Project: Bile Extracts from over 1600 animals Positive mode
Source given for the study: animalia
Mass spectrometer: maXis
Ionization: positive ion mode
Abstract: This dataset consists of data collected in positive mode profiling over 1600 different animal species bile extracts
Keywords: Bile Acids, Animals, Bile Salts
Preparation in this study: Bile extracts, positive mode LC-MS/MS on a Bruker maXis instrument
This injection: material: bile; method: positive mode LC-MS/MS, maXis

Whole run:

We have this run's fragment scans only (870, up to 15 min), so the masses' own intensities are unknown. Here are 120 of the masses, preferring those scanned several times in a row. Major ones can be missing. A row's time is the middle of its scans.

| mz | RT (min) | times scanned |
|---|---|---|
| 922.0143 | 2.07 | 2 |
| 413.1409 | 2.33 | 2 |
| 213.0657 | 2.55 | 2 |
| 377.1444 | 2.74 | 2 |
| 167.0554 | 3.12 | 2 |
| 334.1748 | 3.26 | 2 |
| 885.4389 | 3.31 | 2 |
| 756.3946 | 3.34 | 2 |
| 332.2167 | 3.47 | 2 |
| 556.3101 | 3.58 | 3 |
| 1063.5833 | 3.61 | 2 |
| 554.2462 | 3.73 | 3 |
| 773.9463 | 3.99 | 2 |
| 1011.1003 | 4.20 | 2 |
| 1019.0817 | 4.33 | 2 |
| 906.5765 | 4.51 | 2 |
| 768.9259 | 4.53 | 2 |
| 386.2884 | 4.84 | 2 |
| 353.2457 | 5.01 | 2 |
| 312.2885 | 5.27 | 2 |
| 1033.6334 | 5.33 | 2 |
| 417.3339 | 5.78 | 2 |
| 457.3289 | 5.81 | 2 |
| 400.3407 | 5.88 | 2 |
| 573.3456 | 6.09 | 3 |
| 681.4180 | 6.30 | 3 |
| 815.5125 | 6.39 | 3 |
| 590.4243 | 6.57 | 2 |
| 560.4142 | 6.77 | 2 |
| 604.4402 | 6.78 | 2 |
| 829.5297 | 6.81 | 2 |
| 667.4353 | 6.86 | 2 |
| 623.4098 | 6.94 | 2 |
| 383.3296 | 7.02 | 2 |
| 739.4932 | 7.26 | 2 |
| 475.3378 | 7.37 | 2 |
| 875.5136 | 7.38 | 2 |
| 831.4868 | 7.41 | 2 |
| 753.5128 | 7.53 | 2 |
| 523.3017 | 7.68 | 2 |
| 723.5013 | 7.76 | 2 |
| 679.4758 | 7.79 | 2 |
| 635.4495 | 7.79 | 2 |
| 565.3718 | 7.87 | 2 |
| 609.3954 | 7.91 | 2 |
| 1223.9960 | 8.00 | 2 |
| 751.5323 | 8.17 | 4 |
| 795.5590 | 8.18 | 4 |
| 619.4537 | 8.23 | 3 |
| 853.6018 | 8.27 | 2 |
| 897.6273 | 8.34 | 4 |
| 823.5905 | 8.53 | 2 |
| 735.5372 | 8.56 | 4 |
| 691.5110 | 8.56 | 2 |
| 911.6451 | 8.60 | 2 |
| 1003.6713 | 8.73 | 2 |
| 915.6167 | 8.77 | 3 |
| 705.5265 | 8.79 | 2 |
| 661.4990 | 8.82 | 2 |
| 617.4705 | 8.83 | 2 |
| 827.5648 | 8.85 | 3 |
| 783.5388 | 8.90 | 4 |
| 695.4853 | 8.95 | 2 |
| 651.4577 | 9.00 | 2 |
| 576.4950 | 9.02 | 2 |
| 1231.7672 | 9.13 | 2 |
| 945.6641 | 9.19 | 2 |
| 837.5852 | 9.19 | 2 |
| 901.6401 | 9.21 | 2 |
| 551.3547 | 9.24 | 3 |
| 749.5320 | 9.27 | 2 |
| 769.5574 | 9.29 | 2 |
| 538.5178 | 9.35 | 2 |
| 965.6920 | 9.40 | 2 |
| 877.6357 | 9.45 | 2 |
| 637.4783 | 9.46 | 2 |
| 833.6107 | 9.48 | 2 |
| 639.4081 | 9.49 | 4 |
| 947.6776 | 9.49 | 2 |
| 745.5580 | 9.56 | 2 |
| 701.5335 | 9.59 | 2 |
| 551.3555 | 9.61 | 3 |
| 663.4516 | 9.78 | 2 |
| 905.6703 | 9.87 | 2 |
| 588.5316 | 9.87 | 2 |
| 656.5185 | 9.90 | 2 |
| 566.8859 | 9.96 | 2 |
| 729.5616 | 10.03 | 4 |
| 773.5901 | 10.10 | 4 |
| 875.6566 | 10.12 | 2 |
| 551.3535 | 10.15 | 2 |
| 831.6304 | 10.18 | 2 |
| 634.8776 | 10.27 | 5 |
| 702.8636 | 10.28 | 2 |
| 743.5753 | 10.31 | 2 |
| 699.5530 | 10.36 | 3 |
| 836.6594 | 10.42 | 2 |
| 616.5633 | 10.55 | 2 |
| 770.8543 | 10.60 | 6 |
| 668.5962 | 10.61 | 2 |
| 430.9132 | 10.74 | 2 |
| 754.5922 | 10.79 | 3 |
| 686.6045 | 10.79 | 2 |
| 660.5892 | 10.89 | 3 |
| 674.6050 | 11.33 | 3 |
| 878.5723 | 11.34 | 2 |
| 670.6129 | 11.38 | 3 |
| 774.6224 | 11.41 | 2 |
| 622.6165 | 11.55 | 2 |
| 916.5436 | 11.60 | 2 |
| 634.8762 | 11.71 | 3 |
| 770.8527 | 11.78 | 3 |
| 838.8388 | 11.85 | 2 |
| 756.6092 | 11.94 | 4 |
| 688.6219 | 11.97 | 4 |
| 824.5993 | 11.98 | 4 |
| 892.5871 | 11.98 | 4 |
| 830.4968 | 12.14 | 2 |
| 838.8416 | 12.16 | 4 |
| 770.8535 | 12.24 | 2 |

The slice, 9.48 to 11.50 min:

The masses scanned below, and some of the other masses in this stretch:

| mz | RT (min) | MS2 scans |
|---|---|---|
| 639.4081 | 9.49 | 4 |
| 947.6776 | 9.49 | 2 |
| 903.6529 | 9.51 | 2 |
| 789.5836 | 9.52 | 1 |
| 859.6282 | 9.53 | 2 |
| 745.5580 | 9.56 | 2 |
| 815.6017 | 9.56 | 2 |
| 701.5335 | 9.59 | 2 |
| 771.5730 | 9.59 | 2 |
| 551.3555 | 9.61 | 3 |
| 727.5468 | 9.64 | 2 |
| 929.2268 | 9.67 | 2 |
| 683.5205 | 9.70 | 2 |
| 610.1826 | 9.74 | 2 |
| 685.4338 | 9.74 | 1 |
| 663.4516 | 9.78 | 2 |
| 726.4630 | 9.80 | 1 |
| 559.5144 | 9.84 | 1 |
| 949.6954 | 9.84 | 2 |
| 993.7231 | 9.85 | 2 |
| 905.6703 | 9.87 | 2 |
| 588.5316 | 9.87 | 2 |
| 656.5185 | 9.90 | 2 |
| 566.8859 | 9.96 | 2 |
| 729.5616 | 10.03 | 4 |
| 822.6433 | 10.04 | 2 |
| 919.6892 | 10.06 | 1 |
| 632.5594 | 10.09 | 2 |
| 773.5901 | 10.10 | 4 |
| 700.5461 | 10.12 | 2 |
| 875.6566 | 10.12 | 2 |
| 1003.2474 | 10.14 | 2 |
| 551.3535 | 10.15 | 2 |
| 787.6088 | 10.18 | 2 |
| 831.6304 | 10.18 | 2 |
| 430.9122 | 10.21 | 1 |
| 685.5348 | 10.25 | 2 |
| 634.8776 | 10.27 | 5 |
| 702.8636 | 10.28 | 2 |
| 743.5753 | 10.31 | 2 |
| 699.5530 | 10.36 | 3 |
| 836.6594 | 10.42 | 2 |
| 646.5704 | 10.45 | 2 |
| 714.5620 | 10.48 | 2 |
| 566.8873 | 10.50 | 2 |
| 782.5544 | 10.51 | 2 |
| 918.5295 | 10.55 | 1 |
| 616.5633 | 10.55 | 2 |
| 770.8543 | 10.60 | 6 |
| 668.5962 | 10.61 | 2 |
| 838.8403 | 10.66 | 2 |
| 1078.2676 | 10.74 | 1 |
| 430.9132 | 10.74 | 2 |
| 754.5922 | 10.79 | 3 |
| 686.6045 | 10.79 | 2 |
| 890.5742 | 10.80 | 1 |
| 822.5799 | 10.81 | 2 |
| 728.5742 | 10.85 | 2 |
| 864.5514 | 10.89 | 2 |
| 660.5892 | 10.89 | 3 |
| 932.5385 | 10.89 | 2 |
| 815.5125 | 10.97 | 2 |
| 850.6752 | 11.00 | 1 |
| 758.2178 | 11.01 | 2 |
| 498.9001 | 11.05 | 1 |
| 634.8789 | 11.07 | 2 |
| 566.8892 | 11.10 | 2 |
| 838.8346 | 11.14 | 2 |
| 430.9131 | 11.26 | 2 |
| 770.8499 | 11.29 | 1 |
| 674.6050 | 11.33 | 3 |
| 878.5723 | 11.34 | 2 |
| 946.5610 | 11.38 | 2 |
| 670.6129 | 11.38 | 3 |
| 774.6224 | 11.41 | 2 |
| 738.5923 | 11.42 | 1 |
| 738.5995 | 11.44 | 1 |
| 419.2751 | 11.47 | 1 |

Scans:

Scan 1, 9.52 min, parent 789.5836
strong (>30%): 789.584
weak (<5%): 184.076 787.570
Ion C46H82N2O6P+, likely [M+H]+ of C46H81N2O6P; structure open. This scan alone may not settle the call.

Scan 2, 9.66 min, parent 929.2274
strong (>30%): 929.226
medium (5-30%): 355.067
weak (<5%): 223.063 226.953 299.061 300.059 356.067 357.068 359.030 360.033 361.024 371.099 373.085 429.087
Reads as siloxane background ion. This scan alone may not settle the call.

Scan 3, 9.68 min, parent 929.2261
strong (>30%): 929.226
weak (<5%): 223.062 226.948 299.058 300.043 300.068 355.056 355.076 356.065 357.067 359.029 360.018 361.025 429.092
Reads as siloxane background ion. This scan alone may not settle the call.

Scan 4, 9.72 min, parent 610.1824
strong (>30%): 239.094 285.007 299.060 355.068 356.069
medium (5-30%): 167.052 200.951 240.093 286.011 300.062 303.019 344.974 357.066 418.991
Reads as siloxane background ion. This scan alone may not settle the call.

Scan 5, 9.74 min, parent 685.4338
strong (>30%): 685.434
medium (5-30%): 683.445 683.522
Best ion formula, uncertain: C42H63NaO4P+. Another ion of the same compound would help confirm this.

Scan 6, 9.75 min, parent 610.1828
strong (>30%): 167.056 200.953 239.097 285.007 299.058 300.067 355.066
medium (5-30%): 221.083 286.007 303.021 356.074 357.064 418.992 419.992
Reads as siloxane background ion.

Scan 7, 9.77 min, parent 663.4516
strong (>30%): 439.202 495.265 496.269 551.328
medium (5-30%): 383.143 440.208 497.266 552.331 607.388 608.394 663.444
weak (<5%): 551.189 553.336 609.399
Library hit: Tris(2,4-di-tert-butylphenyl)phosphate; C42H63O4P; [M+H]+; CC(C)(C)c1ccc(OP(=O)(Oc2ccc(C(C)(C)C)cc2C(C)(C)C)Oc2ccc(C(C)(C)C)cc2C(C)(C)C)c(C(C)(C)C)c1. Class: Organic phosphoric acids and derivatives.

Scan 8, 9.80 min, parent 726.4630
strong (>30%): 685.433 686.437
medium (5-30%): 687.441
Best ion formula, uncertain: C32H74NO12P2+. Another ion of the same compound would help confirm this.

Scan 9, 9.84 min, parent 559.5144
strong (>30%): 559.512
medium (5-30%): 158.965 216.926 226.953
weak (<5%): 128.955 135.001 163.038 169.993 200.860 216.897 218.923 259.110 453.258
Reads as inorganic or metal-containing ion. This scan alone may not settle the call.

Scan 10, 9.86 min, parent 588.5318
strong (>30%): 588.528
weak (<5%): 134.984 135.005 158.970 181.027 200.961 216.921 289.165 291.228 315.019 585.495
Reads as inorganic or metal-containing ion. This scan alone may not settle the call.

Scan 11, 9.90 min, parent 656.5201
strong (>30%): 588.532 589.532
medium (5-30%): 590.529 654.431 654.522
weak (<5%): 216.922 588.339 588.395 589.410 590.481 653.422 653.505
Reads as inorganic or metal-containing ion.

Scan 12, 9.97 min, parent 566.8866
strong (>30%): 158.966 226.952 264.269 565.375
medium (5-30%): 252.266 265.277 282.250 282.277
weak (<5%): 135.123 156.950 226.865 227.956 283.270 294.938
Reads as salt cluster ion. This scan alone may not settle the call.

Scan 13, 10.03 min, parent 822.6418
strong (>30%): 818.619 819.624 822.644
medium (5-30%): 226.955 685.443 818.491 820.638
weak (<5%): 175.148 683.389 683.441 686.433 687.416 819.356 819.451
Best ion formula, uncertain: C46H89NNaO9+. This scan alone may not settle the call.

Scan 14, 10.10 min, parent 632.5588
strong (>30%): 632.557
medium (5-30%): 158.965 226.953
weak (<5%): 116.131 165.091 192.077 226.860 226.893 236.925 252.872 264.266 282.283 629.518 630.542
Reads as inorganic or metal-containing ion.

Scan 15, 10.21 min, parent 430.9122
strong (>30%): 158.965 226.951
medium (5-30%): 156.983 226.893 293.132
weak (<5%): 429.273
Reads as salt cluster ion.

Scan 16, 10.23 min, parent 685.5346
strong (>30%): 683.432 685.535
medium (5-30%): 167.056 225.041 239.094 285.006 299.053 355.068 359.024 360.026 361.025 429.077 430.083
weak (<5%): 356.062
Best ion formula, uncertain: C41H74NaO6+. This spectrum alone may not be enough to confirm it.

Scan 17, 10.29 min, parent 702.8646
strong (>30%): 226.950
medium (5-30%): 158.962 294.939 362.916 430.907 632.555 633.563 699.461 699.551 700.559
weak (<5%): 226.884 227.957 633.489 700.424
Reads as salt cluster ion.

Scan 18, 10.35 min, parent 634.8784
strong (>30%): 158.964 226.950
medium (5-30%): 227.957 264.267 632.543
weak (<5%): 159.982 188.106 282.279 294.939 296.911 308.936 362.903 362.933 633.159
Reads as salt cluster ion.

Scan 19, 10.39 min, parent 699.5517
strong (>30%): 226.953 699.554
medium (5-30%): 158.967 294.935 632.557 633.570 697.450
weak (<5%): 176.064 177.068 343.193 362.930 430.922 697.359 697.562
Reads as inorganic or metal-containing ion.

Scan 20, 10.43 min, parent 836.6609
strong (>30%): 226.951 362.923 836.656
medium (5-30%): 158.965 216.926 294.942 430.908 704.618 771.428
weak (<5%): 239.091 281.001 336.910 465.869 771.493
Ion formula C47H91NNaO9+; adduct and structure open. Another ion of the same compound would help confirm this. Some main peaks are unassigned, so the spectrum may be mixed.

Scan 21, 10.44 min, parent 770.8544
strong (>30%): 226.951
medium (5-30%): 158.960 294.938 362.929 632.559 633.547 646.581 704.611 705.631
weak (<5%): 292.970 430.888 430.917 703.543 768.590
Reads as salt cluster ion.

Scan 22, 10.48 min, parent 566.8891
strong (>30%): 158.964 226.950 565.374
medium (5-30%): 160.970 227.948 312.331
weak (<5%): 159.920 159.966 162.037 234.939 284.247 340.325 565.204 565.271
Reads as salt cluster ion.

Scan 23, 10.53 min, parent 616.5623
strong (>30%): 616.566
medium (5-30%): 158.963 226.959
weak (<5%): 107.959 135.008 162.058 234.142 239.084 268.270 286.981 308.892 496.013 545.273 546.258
Best ion formula, uncertain: C40H74NO3+. This scan alone may not settle the call.

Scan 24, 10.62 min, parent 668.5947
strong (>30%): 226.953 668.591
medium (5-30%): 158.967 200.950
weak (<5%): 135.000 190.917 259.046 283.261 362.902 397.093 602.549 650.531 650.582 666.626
Reads as inorganic or metal-containing ion.

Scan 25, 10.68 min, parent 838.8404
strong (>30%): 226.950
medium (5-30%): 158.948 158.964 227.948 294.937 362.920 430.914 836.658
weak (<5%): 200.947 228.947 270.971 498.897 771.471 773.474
Reads as salt cluster ion.

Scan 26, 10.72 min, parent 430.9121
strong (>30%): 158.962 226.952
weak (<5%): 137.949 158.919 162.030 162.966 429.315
Reads as salt cluster ion.

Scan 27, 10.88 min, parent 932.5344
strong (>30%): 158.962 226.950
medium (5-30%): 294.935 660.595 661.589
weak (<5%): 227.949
Best ion formula, uncertain: C49H81NaO13P+. The selected precursor is its M+1 isotope peak.

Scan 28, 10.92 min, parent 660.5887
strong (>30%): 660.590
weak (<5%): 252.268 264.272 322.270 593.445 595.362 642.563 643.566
Best ion formula, uncertain: C40H79NNaO4+.

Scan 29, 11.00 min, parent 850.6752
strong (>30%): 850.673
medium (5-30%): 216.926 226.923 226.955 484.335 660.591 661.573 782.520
Best ion formula, uncertain: C50H93NO7P+. This scan alone may not settle the call.

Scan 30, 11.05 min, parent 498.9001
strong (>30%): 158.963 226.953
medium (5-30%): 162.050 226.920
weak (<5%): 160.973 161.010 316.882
Reads as salt cluster ion.

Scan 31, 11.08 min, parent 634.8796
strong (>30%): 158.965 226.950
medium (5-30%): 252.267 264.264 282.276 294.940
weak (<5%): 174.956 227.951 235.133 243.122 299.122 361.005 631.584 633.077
Reads as salt cluster ion.

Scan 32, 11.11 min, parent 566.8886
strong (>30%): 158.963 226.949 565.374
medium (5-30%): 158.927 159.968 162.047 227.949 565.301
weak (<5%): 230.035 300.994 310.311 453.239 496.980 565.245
Reads as salt cluster ion.

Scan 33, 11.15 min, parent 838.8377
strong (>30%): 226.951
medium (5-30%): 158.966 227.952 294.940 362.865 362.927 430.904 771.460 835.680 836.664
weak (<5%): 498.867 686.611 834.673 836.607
Reads as salt cluster ion.

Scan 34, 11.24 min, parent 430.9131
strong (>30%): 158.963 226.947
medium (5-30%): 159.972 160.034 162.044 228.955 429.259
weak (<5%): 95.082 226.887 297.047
Reads as salt cluster ion.

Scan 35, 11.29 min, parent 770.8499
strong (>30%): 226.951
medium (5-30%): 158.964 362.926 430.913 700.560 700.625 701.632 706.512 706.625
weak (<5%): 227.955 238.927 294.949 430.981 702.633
Reads as salt cluster ion.

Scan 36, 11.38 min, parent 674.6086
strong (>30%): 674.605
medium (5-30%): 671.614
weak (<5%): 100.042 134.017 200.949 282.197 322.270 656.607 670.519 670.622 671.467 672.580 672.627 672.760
Reads as inorganic or metal-containing ion.

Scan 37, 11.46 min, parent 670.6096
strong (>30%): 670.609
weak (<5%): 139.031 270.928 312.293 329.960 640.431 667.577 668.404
Ion formula C42H81NNaO3+; adduct and structure open. Another ion of the same compound would help confirm this.

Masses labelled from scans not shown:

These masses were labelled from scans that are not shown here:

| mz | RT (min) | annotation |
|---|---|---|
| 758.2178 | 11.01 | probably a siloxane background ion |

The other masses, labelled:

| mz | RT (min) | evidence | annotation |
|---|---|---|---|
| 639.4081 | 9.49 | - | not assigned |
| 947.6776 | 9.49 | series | likely an ethoxylated polymer, in a series 44.026 Da apart in neutral mass |
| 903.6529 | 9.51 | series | likely an ethoxylated polymer, in a series 44.026 Da apart in neutral mass |
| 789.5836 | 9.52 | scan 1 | probably C46H81N2O6P [M+H]+ |
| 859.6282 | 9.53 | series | likely an ethoxylated polymer, in a series 44.026 Da apart in neutral mass |
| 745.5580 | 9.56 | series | likely an ethoxylated polymer, in a series 44.026 Da apart in neutral mass |
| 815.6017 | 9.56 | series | likely an ethoxylated polymer, in a series 44.026 Da apart in neutral mass |
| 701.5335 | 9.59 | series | likely an ethoxylated polymer, in a series 44.026 Da apart in neutral mass |
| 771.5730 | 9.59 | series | likely an ethoxylated polymer, in a series 44.026 Da apart in neutral mass |
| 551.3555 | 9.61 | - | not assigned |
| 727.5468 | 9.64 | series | likely an ethoxylated polymer, in a series 44.026 Da apart in neutral mass |
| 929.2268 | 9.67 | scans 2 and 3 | probably a siloxane background ion |
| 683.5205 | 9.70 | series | likely an ethoxylated polymer, in a series 44.026 Da apart in neutral mass |
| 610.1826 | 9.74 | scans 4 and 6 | probably a siloxane background ion |
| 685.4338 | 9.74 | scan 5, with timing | probably [M+Na]+ of the molecule that gives 663.4516 (putatively Tris(2,4-di-tert-butylphenyl)phosphate), usually a lab contaminant |
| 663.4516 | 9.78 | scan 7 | putatively Tris(2,4-di-tert-butylphenyl)phosphate, C42H63O4P [M+H]+, usually a lab contaminant |
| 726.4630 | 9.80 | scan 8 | tentatively C32H74NO12P2+ |
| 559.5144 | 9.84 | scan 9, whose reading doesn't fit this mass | not assigned |
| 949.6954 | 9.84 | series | likely an ethoxylated polymer, in a series 44.026 Da apart in neutral mass |
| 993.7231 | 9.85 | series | likely an ethoxylated polymer, in a series 44.026 Da apart in neutral mass |
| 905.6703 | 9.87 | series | likely an ethoxylated polymer, in a series 44.026 Da apart in neutral mass |
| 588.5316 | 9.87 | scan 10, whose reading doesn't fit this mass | not assigned |
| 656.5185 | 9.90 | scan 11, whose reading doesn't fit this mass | not assigned |
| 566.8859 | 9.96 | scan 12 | probably a salt cluster ion |
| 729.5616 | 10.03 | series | likely an ethoxylated polymer, in a series 44.026 Da apart in neutral mass |
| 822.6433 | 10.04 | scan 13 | tentatively C46H89NNaO9+ |
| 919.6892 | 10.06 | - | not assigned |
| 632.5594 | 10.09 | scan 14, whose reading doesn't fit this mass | not assigned |
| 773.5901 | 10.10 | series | likely an ethoxylated polymer, in a series 44.026 Da apart in neutral mass |
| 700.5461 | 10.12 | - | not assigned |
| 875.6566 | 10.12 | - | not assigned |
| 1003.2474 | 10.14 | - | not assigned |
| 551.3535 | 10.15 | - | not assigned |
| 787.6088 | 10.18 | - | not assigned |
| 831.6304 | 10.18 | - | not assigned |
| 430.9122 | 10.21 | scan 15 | probably a salt cluster ion |
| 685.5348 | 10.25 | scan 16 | tentatively C41H74NaO6+, in a PEG-type series, so probably a contaminant |
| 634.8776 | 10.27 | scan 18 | probably a salt cluster ion |
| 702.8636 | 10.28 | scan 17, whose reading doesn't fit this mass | not assigned |
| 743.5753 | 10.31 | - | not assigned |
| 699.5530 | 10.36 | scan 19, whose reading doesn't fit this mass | not assigned |
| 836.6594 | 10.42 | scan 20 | probably C47H91NNaO9+ (the spectrum may be mixed) |
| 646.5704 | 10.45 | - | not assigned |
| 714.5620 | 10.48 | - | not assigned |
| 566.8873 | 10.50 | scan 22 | probably a salt cluster ion |
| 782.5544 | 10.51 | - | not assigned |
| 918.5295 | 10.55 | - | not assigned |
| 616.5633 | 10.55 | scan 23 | tentatively C40H74NO3+ |
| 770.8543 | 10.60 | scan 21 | probably a salt cluster ion |
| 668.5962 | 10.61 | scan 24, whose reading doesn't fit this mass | not assigned |
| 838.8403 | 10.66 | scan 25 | probably a salt cluster ion |
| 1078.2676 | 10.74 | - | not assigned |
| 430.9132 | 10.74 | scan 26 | probably a salt cluster ion |
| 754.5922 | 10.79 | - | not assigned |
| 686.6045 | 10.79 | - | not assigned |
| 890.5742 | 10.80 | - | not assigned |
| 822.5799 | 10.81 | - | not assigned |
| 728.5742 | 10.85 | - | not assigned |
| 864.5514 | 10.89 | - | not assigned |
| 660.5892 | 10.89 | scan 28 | tentatively C40H79NNaO4+ |
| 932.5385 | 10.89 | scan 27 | perhaps an isotope peak of C49H81NaO13P+ |
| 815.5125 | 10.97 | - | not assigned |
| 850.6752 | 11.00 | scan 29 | tentatively C50H93NO7P+ |
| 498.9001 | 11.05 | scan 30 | probably a salt cluster ion |
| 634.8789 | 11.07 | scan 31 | probably a salt cluster ion |
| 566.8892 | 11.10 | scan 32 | probably a salt cluster ion |
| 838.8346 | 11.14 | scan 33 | probably a salt cluster ion |
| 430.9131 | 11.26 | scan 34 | probably a salt cluster ion |
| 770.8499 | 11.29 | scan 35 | probably a salt cluster ion |
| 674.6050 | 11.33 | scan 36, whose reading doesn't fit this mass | not assigned |
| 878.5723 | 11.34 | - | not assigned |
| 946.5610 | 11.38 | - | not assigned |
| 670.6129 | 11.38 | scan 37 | probably C42H81NNaO3+ |
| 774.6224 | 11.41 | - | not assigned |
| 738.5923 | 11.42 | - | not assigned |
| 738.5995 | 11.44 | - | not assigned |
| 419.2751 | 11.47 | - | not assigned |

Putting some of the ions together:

- At 9.78 min, 2 masses probably come from one molecule, putatively Tris(2,4-di-tert-butylphenyl)phosphate (C42H63O4P), usually a lab contaminant: 663.4516 [M+H]+ and 685.4338 [M+Na]+.